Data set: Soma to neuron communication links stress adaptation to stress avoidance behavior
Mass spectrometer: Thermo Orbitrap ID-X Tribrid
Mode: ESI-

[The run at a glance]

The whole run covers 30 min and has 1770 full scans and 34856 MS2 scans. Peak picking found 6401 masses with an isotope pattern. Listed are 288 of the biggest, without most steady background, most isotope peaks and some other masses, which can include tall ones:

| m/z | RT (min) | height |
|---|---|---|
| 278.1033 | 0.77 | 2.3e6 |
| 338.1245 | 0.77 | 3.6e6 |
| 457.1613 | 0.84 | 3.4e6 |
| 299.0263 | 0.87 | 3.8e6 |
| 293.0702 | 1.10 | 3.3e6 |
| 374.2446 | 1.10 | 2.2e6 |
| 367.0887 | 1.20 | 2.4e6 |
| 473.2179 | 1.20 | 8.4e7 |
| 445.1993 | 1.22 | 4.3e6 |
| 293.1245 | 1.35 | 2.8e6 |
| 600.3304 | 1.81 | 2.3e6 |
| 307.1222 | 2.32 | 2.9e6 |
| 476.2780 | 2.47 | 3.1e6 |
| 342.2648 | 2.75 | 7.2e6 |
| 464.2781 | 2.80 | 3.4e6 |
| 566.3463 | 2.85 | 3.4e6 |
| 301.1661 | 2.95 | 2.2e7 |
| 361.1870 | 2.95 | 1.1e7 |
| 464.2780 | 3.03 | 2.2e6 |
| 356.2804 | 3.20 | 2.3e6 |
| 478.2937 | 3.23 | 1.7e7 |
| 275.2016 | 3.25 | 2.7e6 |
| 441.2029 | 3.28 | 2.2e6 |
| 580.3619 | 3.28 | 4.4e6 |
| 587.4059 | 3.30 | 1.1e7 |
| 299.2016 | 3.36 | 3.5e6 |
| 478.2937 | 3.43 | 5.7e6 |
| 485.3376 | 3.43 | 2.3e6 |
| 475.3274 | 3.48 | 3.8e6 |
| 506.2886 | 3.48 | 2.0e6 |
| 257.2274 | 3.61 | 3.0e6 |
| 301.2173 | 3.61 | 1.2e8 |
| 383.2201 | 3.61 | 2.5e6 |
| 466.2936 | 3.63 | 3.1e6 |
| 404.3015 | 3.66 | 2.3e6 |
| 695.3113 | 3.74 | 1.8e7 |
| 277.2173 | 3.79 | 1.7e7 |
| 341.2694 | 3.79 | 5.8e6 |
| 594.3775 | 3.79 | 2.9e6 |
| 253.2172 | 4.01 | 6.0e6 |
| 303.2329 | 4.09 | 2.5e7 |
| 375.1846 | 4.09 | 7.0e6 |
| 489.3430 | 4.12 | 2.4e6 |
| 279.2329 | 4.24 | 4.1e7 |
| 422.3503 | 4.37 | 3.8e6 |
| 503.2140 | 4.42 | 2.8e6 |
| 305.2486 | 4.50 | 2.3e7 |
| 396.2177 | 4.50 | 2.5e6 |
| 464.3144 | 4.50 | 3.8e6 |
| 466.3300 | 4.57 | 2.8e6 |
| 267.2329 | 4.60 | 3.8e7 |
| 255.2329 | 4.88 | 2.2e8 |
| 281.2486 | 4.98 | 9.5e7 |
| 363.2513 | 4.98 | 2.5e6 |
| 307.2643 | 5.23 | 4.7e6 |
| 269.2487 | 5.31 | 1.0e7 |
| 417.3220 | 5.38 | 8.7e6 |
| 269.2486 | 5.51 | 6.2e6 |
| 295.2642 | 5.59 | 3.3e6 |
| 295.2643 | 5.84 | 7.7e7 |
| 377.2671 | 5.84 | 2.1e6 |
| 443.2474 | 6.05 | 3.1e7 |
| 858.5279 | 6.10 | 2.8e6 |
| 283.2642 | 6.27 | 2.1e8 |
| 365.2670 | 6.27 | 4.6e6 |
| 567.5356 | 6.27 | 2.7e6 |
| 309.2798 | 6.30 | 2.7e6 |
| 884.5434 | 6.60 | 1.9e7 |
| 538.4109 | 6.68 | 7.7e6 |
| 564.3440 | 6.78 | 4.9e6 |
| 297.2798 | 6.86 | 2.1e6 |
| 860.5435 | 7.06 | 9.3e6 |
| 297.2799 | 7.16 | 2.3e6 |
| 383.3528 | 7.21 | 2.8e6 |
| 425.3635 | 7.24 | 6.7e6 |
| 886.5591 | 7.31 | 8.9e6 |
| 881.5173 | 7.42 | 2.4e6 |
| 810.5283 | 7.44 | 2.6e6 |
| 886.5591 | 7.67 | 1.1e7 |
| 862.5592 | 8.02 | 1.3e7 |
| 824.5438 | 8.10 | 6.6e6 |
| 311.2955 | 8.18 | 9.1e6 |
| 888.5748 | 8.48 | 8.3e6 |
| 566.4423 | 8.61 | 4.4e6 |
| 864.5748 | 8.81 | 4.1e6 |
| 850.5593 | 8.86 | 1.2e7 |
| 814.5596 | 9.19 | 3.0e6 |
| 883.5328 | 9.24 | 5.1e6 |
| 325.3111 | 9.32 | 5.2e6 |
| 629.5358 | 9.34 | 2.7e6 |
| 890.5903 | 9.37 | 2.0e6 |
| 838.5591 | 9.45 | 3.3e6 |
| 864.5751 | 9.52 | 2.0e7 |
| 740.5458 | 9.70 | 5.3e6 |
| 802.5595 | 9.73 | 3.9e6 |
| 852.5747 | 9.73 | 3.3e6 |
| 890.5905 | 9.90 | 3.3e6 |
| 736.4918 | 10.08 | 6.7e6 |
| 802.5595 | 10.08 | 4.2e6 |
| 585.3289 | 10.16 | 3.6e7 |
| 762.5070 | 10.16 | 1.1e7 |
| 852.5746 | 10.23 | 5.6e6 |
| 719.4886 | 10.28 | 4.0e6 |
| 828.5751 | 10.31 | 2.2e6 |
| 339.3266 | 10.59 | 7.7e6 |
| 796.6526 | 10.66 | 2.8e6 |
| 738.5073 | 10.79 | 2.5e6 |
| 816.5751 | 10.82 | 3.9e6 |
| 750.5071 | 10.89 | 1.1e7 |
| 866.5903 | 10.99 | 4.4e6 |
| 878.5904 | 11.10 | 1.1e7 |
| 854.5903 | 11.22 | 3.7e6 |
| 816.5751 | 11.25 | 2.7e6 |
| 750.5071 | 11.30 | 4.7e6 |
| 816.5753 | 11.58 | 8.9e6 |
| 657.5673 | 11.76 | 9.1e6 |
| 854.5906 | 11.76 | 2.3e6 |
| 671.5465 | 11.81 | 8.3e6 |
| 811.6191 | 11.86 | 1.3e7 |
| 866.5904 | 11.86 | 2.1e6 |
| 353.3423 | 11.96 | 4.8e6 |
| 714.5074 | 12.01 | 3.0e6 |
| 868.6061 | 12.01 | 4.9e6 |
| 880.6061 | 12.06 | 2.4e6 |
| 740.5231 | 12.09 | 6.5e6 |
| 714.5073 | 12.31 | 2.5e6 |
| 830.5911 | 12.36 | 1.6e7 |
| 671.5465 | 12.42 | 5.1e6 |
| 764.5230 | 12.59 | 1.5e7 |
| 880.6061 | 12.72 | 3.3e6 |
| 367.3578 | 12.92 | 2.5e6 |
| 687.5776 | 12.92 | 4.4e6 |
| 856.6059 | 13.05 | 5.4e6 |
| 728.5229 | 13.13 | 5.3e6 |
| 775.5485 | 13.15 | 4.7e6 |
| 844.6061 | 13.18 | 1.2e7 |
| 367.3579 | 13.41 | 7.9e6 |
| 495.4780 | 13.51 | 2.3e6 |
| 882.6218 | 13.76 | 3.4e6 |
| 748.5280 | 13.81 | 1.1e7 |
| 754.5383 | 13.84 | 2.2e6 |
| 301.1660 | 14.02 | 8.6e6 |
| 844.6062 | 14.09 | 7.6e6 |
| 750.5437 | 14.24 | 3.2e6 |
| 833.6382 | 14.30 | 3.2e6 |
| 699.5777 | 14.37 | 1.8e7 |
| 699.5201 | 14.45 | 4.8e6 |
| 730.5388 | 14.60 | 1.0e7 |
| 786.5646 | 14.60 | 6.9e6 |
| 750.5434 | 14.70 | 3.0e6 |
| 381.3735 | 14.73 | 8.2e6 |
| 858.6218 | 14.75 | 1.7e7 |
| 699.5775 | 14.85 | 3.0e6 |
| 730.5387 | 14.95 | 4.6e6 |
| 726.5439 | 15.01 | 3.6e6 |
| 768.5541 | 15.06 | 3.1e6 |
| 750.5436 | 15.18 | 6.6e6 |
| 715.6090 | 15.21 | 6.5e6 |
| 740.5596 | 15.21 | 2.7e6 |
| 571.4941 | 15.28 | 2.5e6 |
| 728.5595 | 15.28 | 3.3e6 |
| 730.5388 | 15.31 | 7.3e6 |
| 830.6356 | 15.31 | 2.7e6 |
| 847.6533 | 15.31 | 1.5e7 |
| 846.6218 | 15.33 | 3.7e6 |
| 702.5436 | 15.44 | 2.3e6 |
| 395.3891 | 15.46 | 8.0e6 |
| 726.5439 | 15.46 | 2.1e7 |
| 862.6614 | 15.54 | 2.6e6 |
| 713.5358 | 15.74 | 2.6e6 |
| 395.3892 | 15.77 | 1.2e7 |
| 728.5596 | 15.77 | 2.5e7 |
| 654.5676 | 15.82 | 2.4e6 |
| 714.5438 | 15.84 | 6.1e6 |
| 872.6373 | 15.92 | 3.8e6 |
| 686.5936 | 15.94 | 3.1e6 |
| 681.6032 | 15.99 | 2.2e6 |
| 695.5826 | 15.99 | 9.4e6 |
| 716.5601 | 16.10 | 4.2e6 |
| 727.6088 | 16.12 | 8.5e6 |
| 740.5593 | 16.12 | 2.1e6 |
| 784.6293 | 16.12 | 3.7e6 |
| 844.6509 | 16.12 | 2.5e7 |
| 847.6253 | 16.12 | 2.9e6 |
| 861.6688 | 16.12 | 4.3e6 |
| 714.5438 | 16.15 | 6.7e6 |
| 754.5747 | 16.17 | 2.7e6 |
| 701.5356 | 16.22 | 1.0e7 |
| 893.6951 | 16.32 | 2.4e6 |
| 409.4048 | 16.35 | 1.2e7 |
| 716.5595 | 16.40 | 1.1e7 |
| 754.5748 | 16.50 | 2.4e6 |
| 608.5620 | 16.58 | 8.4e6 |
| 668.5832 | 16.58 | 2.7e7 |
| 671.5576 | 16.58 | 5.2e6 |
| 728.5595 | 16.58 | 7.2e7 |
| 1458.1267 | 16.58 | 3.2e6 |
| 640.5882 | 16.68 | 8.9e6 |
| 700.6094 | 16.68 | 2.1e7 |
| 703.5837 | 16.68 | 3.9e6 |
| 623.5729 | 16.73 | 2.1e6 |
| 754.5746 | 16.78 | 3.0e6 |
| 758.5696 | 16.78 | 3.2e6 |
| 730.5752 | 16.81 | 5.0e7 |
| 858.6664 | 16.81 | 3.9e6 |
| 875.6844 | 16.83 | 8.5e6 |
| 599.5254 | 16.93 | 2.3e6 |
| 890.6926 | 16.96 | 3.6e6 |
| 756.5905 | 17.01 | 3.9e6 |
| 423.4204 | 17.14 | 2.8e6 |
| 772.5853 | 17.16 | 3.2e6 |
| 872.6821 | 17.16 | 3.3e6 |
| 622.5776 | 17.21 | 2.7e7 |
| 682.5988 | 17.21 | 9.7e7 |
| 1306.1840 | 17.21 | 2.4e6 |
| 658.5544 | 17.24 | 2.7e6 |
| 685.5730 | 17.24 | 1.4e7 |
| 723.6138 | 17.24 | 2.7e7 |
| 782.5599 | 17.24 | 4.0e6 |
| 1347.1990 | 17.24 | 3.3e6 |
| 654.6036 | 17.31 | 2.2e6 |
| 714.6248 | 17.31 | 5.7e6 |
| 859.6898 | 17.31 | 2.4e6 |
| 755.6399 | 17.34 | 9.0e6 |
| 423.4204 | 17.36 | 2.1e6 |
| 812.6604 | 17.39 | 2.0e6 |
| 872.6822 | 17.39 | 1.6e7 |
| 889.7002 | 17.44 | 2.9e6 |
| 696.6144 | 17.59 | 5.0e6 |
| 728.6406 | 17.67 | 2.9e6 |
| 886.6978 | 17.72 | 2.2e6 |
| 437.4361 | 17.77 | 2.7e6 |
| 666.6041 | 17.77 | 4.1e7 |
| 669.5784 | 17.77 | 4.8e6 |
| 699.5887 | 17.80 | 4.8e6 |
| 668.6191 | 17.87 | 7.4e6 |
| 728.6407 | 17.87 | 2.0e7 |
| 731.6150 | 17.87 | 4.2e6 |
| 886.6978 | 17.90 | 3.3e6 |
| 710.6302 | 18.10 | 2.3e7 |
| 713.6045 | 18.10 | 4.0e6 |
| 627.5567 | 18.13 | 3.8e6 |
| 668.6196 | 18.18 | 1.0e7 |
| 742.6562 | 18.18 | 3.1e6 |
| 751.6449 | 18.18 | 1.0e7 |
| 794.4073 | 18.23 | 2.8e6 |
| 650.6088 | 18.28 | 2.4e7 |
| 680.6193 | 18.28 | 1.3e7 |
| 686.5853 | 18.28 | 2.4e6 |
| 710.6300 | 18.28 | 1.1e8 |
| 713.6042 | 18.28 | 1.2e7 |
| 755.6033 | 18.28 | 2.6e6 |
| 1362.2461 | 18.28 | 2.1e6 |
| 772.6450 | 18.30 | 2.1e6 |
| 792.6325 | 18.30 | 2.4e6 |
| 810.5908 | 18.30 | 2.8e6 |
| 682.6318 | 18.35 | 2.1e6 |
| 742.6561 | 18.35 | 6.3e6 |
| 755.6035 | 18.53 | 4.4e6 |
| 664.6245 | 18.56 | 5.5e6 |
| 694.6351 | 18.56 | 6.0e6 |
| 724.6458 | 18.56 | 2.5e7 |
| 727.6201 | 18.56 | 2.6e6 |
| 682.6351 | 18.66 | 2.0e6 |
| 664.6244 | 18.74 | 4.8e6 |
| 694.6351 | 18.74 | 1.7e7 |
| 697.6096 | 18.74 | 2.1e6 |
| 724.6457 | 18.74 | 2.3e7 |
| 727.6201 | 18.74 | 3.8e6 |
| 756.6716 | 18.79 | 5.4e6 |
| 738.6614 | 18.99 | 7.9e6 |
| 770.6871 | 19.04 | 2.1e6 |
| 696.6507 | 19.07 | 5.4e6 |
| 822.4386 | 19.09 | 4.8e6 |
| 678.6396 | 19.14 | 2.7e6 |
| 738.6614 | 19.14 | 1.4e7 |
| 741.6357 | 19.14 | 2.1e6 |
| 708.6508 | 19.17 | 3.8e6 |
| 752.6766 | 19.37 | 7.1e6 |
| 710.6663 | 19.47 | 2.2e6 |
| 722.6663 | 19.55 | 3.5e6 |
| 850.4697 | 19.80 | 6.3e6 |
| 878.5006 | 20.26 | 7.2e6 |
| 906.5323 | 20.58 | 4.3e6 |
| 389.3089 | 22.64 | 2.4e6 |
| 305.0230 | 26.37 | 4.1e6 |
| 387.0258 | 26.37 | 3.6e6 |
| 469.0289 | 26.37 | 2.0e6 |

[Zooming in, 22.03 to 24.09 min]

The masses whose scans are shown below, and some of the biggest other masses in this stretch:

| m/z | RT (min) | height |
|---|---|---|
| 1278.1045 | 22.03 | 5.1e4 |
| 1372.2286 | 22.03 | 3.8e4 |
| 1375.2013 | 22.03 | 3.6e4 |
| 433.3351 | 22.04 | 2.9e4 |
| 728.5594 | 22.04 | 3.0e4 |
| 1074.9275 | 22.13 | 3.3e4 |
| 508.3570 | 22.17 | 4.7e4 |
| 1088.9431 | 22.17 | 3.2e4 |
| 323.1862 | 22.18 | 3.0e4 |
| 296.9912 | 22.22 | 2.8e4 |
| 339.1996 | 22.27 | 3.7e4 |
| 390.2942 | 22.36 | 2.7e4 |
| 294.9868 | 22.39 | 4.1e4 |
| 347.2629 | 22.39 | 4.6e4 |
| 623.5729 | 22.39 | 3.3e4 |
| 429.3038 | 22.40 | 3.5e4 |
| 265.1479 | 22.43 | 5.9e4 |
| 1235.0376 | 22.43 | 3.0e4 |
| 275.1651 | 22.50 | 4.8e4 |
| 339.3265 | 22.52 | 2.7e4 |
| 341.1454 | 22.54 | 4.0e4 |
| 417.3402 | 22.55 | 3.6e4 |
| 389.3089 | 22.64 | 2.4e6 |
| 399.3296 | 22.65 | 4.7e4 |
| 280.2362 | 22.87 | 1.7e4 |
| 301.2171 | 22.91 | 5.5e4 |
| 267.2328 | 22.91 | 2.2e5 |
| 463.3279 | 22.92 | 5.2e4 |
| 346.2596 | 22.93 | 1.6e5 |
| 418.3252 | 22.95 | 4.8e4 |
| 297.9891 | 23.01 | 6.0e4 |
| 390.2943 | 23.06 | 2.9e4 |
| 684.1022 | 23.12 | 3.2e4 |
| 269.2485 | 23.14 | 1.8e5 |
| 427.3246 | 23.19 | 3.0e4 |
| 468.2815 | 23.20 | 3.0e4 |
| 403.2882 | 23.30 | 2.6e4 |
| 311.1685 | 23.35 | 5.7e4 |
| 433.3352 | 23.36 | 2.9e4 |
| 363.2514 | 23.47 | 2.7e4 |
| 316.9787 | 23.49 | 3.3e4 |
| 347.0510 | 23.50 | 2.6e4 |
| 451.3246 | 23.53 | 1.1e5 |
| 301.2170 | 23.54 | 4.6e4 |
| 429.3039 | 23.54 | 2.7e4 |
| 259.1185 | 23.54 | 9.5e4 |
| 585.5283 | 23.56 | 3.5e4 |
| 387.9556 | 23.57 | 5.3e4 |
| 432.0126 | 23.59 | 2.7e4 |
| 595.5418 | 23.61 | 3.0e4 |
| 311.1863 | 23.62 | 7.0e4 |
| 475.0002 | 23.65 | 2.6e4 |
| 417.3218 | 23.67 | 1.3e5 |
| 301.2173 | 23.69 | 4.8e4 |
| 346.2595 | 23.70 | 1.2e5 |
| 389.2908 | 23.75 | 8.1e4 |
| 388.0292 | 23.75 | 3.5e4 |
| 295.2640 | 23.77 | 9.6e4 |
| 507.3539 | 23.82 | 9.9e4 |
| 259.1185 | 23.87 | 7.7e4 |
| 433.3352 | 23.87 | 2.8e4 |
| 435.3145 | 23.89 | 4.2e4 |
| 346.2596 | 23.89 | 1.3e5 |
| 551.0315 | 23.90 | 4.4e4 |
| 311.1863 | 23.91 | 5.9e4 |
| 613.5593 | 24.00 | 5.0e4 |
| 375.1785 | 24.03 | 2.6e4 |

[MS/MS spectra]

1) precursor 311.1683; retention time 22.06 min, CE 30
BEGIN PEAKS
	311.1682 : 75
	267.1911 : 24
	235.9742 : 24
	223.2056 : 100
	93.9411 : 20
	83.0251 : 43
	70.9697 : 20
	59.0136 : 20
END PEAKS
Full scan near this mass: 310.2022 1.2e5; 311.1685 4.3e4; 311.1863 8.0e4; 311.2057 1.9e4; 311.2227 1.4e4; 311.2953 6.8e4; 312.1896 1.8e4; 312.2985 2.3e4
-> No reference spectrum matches. Formula: undetermined. The spectrum may be mixed.

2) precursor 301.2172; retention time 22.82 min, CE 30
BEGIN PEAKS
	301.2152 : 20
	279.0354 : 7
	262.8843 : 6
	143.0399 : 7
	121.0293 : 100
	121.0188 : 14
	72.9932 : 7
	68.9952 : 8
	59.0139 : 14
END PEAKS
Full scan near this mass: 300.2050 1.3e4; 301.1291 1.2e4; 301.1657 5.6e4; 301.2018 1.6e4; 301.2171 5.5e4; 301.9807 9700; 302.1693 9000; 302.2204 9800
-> Composition C20H29O2-; not identified further. This scan alone may not settle the call. (p = 0.96) The spectrum may be mixed.
Peaks:
- m/z 59.0139 C2H3O2-
- m/z 121.0293 C7H5O2-
- m/z 301.2152 precursor

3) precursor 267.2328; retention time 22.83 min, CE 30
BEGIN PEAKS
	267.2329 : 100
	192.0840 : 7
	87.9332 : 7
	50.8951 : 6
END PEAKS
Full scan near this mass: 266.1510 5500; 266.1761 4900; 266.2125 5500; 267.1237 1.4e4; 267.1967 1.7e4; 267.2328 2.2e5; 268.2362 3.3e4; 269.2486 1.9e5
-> Ion formula probably C17H31O2-. This scan alone may not settle the call.

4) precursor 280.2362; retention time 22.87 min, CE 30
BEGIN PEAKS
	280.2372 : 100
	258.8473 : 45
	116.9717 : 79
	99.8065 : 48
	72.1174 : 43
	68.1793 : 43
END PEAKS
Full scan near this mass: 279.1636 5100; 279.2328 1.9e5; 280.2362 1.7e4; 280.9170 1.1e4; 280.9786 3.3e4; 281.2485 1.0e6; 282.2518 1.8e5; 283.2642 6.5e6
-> Composition C18H31O2-; not identified further. The selected precursor is its M+1 isotope peak. The spectrum may be mixed.

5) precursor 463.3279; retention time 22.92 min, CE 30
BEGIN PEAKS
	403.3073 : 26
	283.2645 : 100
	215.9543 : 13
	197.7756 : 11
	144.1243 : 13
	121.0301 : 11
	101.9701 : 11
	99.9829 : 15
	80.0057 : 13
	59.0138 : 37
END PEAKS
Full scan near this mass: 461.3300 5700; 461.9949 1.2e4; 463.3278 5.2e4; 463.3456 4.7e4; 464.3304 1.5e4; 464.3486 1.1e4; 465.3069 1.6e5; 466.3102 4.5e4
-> Ion formula probably C24H47O8-. Another ion of the same compound would help confirm this. (p = 0.72).
Peaks:
- m/z 59.0138 C2H3O2-
- m/z 121.0301 C7H5O2-
- m/z 283.2645 C18H35O2-
- m/z 403.3073 C22H43O6-

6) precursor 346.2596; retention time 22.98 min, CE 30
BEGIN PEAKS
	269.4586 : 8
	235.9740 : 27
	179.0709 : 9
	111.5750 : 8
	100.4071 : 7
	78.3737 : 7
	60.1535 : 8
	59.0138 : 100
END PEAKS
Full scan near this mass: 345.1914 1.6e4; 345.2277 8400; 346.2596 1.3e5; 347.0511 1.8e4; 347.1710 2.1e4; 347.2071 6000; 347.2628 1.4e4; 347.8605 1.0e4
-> Composition C18H36NO5-; not identified further. (p = 0.95).
Peaks:
- m/z 59.0138 C2H3O2-
- m/z 179.0709 C10H11O3-

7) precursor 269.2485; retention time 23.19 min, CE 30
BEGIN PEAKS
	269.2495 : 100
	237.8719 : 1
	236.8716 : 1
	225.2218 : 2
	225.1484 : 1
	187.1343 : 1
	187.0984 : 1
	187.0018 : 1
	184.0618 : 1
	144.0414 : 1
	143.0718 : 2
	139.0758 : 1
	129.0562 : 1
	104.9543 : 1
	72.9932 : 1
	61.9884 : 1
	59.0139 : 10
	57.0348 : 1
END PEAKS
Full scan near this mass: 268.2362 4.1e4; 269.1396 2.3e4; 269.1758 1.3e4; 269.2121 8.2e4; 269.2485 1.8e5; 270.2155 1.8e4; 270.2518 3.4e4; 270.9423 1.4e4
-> Composition C17H33O2-; not identified further. (p = 0.96).
Peaks:
- m/z 57.0348 C3H5O-
- m/z 59.0139 C2H3O2-
- m/z 225.2218 C15H29O-
- m/z 269.2495 precursor

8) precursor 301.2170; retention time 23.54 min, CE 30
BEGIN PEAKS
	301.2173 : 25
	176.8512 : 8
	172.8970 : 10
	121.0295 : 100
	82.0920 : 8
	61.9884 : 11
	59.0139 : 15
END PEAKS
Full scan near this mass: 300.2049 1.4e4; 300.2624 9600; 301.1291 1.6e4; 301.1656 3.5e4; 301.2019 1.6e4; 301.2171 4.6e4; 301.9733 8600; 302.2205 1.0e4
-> Composition C20H29O2-; not identified further. (p = 0.99).
Peaks:
- m/z 59.0139 C2H3O2-
- m/z 121.0295 C7H5O2-
- m/z 301.2173 precursor

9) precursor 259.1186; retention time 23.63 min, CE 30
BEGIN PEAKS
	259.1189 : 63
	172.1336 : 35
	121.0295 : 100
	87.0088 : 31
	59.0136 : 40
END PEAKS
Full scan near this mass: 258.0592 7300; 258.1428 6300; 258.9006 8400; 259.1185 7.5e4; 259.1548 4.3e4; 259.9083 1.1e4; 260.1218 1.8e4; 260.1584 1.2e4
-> Composition C12H19O6-; not identified further. (p = 0.94).
Peaks:
- m/z 59.0136 C2H3O2-
- m/z 87.0088 C3H3O3-
- m/z 121.0295 C7H5O2-
- m/z 259.1189 precursor

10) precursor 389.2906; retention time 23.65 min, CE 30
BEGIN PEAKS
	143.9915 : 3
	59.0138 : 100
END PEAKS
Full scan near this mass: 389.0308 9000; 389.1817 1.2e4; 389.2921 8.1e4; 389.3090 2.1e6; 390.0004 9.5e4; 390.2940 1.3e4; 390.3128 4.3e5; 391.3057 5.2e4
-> Composition C21H41O6-; not identified further. (p = 0.97).
Peaks:
- m/z 59.0138 C2H3O2-

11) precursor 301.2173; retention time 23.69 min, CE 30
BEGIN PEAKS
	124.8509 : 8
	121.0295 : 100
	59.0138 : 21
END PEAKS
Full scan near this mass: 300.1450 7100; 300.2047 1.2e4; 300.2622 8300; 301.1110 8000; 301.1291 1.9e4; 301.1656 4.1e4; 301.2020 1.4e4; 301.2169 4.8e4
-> Composition C20H29O2-; not identified further. (p = 0.93).
Peaks:
- m/z 59.0138 C2H3O2-
- m/z 121.0295 C7H5O2-

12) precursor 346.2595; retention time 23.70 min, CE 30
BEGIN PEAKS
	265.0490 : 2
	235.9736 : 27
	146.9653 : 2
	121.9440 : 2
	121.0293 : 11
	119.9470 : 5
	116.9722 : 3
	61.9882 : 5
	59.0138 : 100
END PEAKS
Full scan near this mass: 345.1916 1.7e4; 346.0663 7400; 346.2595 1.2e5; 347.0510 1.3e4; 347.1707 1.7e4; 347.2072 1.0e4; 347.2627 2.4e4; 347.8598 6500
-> Composition C18H36NO5-; not identified further. (p = 0.98).
Chance of each structure for C16H33NO3 [M+CH3COO]-:
- 0.28 Lauryl diethanolamide, CCCCCCCCCCCC(=O)N(CCO)CCO
- 0.04 N-[2-(2-hydroxyethoxy)ethyl]dodecanamide, CCCCCCCCCCCC(=O)NCCOCCO
- 0.68 none of these
Peaks:
- m/z 59.0138 C2H3O2-
- m/z 121.0293 C7H5O2-

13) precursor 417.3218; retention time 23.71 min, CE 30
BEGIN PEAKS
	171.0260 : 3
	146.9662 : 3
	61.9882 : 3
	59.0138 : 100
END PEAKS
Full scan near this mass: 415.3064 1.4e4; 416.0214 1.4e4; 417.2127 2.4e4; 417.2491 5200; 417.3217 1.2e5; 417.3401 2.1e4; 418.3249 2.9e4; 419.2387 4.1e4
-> Composition C23H45O6-; not identified further. (p = 0.96).
Peaks:
- m/z 59.0138 C2H3O2-

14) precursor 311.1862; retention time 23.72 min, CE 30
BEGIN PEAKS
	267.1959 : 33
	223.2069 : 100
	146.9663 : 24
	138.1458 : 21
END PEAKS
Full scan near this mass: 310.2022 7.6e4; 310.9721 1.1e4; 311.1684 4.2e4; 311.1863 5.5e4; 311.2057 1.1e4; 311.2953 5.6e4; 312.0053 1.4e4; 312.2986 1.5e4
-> Composition C17H27O5-; not identified further. (p = 0.91).
Peaks:
- m/z 223.2069 C15H27O-
- m/z 267.1959 C16H27O3-

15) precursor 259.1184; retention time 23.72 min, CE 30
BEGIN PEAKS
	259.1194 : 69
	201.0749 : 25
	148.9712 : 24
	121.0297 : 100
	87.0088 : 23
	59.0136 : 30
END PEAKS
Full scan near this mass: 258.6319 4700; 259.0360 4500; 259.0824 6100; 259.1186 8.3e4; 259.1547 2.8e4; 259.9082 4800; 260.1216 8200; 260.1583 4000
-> Composition C12H19O6-; not identified further. (p = 0.93).
Peaks:
- m/z 59.0136 C2H3O2-
- m/z 87.0088 C3H3O3-
- m/z 121.0297 C7H5O2-
- m/z 259.1194 precursor

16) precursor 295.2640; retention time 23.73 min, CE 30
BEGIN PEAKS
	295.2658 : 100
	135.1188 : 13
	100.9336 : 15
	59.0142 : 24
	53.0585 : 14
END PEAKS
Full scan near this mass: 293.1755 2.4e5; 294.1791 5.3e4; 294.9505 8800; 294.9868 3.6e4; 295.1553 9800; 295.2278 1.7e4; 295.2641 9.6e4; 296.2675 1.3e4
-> Composition C19H35O2-; not identified further. (p = 0.95).
Peaks:
- m/z 59.0142 C2H3O2-
- m/z 135.1188 C10H15-
- m/z 295.2658 precursor

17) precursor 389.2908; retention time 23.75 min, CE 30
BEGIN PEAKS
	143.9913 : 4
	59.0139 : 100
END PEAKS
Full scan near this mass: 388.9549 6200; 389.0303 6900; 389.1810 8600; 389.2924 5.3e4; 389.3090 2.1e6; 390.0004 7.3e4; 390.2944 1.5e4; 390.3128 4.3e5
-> Composition C21H41O6-; not identified further. (p = 0.91).
Peaks:
- m/z 59.0139 C2H3O2-

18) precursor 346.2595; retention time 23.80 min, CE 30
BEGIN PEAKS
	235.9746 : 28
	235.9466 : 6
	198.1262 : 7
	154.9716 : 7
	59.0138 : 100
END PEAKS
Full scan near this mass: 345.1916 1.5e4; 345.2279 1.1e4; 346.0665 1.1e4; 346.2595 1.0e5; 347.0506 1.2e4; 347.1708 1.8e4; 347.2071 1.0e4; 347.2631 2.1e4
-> Composition C18H36NO5-; not identified further. (p = 0.94).
Peaks:
- m/z 59.0138 C2H3O2-

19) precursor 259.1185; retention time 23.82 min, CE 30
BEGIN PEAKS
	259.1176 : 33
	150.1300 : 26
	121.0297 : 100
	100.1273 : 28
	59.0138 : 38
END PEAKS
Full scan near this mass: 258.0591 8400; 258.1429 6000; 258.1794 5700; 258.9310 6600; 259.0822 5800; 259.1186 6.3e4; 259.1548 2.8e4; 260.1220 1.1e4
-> Composition C12H19O6-; not identified further. (p = 0.92).
Peaks:
- m/z 59.0138 C2H3O2-
- m/z 121.0297 C7H5O2-
- m/z 259.1176 precursor

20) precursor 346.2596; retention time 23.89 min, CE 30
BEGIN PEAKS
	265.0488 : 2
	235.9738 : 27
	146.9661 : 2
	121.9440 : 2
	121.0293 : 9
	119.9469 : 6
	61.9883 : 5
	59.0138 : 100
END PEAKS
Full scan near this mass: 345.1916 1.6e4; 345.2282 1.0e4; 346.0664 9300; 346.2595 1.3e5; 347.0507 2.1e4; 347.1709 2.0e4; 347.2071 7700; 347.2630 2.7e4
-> Composition C18H36NO5-; not identified further. (p = 0.98).
Chance of each structure for C16H33NO3 [M+CH3COO]-:
- 0.28 Lauryl diethanolamide, CCCCCCCCCCCC(=O)N(CCO)CCO
- 0.04 N-[2-(2-hydroxyethoxy)ethyl]dodecanamide, CCCCCCCCCCCC(=O)NCCOCCO
- 0.68 none of these
Peaks:
- m/z 59.0138 C2H3O2-
- m/z 121.0293 C7H5O2-

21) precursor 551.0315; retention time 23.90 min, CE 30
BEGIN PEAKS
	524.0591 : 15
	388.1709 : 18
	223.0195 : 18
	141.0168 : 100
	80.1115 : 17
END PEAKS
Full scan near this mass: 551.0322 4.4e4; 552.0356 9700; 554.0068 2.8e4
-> Reads as salt cluster ion (C14H21O14Na6-). This scan alone may not settle the call. (p = 0.92)

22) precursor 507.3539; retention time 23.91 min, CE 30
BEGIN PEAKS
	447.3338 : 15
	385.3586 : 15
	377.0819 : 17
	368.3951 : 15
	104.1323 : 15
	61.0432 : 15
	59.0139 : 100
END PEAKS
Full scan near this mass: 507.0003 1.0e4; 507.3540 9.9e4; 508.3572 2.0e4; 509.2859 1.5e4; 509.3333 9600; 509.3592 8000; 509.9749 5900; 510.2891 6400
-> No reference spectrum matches. Tentative formulas, best first: C26H51O9-, score 0.63; C27H47N4O5-, score 0.09. Under C26H51O9-: assigned product ions: 447.3338 C24H47O7-, 59.0139 C2H3O2-. Precursor loses C2H4O2 to 447.3338.

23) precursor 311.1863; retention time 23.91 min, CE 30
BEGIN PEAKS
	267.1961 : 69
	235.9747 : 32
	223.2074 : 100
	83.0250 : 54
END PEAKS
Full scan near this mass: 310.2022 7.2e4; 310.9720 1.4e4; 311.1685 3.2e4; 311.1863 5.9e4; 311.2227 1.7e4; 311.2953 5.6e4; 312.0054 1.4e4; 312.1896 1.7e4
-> Composition C17H27O5-; not identified further. (p = 0.94).
Peaks:
- m/z 223.2074 C15H27O-
- m/z 267.1961 C16H27O3-

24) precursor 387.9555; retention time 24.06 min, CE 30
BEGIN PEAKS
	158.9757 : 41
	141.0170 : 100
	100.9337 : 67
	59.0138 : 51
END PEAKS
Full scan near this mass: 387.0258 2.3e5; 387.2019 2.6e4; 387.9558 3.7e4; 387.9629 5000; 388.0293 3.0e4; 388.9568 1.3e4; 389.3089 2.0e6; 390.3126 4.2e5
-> Likely inorganic or metal-containing ion. This scan alone may not settle the call. (p = 0.78) The spectrum may be mixed.

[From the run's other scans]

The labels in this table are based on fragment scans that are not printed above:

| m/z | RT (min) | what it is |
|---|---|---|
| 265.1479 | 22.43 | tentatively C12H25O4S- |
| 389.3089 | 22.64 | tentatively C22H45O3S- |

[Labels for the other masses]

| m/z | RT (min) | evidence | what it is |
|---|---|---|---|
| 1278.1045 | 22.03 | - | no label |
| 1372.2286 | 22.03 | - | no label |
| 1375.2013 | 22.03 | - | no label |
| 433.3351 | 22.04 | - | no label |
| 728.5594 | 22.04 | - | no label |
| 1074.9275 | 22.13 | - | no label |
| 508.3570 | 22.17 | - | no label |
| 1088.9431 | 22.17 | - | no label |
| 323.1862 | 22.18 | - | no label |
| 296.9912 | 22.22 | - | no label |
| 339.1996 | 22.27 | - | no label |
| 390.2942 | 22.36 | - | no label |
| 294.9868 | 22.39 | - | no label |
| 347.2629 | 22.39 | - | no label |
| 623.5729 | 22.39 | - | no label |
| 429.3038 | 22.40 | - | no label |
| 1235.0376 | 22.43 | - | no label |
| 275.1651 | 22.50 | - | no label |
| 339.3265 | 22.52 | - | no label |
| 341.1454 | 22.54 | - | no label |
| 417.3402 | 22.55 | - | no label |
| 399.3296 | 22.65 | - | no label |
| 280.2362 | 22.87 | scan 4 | perhaps an isotope peak of C18H31O2- |
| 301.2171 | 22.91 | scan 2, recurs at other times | probably C20H29O2- (the spectrum may be mixed) (perhaps background, or a peak's tail) |
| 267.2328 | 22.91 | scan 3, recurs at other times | tentatively C17H31O2- (perhaps background, or a peak's tail) |
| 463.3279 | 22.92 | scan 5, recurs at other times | tentatively C24H47O8- (perhaps background, or a peak's tail) |
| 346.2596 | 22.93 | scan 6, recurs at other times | C18H36NO5- (perhaps background, or a peak's tail) |
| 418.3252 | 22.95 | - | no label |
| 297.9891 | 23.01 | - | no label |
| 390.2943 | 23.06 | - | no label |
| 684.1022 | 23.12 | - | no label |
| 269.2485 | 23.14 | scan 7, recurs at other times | C17H33O2- (perhaps background, or a peak's tail) |
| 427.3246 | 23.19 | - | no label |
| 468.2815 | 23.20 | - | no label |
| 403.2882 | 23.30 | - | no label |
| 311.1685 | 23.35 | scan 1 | no label |
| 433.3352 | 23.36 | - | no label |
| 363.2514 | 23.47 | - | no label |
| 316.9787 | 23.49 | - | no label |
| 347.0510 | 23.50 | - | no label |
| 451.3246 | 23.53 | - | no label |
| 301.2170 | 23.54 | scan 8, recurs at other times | C20H29O2- (perhaps background, or a peak's tail) |
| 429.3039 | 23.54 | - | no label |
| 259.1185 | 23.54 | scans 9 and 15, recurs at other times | C12H19O6- (perhaps background, or a peak's tail) |
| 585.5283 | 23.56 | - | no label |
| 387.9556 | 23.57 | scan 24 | probably an inorganic or metal-containing ion |
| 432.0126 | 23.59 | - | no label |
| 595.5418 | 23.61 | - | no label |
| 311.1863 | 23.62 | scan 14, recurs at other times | C17H27O5- (perhaps background, or a peak's tail) |
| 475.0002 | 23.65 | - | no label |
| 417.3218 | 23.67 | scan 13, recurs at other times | C23H45O6- (perhaps background, or a peak's tail) |
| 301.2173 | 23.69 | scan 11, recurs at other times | C20H29O2- (perhaps background, or a peak's tail) |
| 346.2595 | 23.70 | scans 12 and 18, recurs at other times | C18H36NO5- (perhaps background, or a peak's tail) |
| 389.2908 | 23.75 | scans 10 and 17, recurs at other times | C21H41O6- (perhaps background, or a peak's tail) |
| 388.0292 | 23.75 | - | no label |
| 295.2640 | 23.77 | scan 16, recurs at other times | C19H35O2- (perhaps background, or a peak's tail) |
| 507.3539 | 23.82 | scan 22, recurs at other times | no label (perhaps background, or a peak's tail) |
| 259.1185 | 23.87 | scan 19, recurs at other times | C12H19O6- (perhaps background, or a peak's tail) |
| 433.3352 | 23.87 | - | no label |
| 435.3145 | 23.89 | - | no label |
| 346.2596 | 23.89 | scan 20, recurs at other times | C18H36NO5- (perhaps background, or a peak's tail) |
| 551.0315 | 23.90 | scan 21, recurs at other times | probably a salt cluster ion (perhaps background, or a peak's tail) |
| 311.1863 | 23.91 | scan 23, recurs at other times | C17H27O5- (perhaps background, or a peak's tail) |
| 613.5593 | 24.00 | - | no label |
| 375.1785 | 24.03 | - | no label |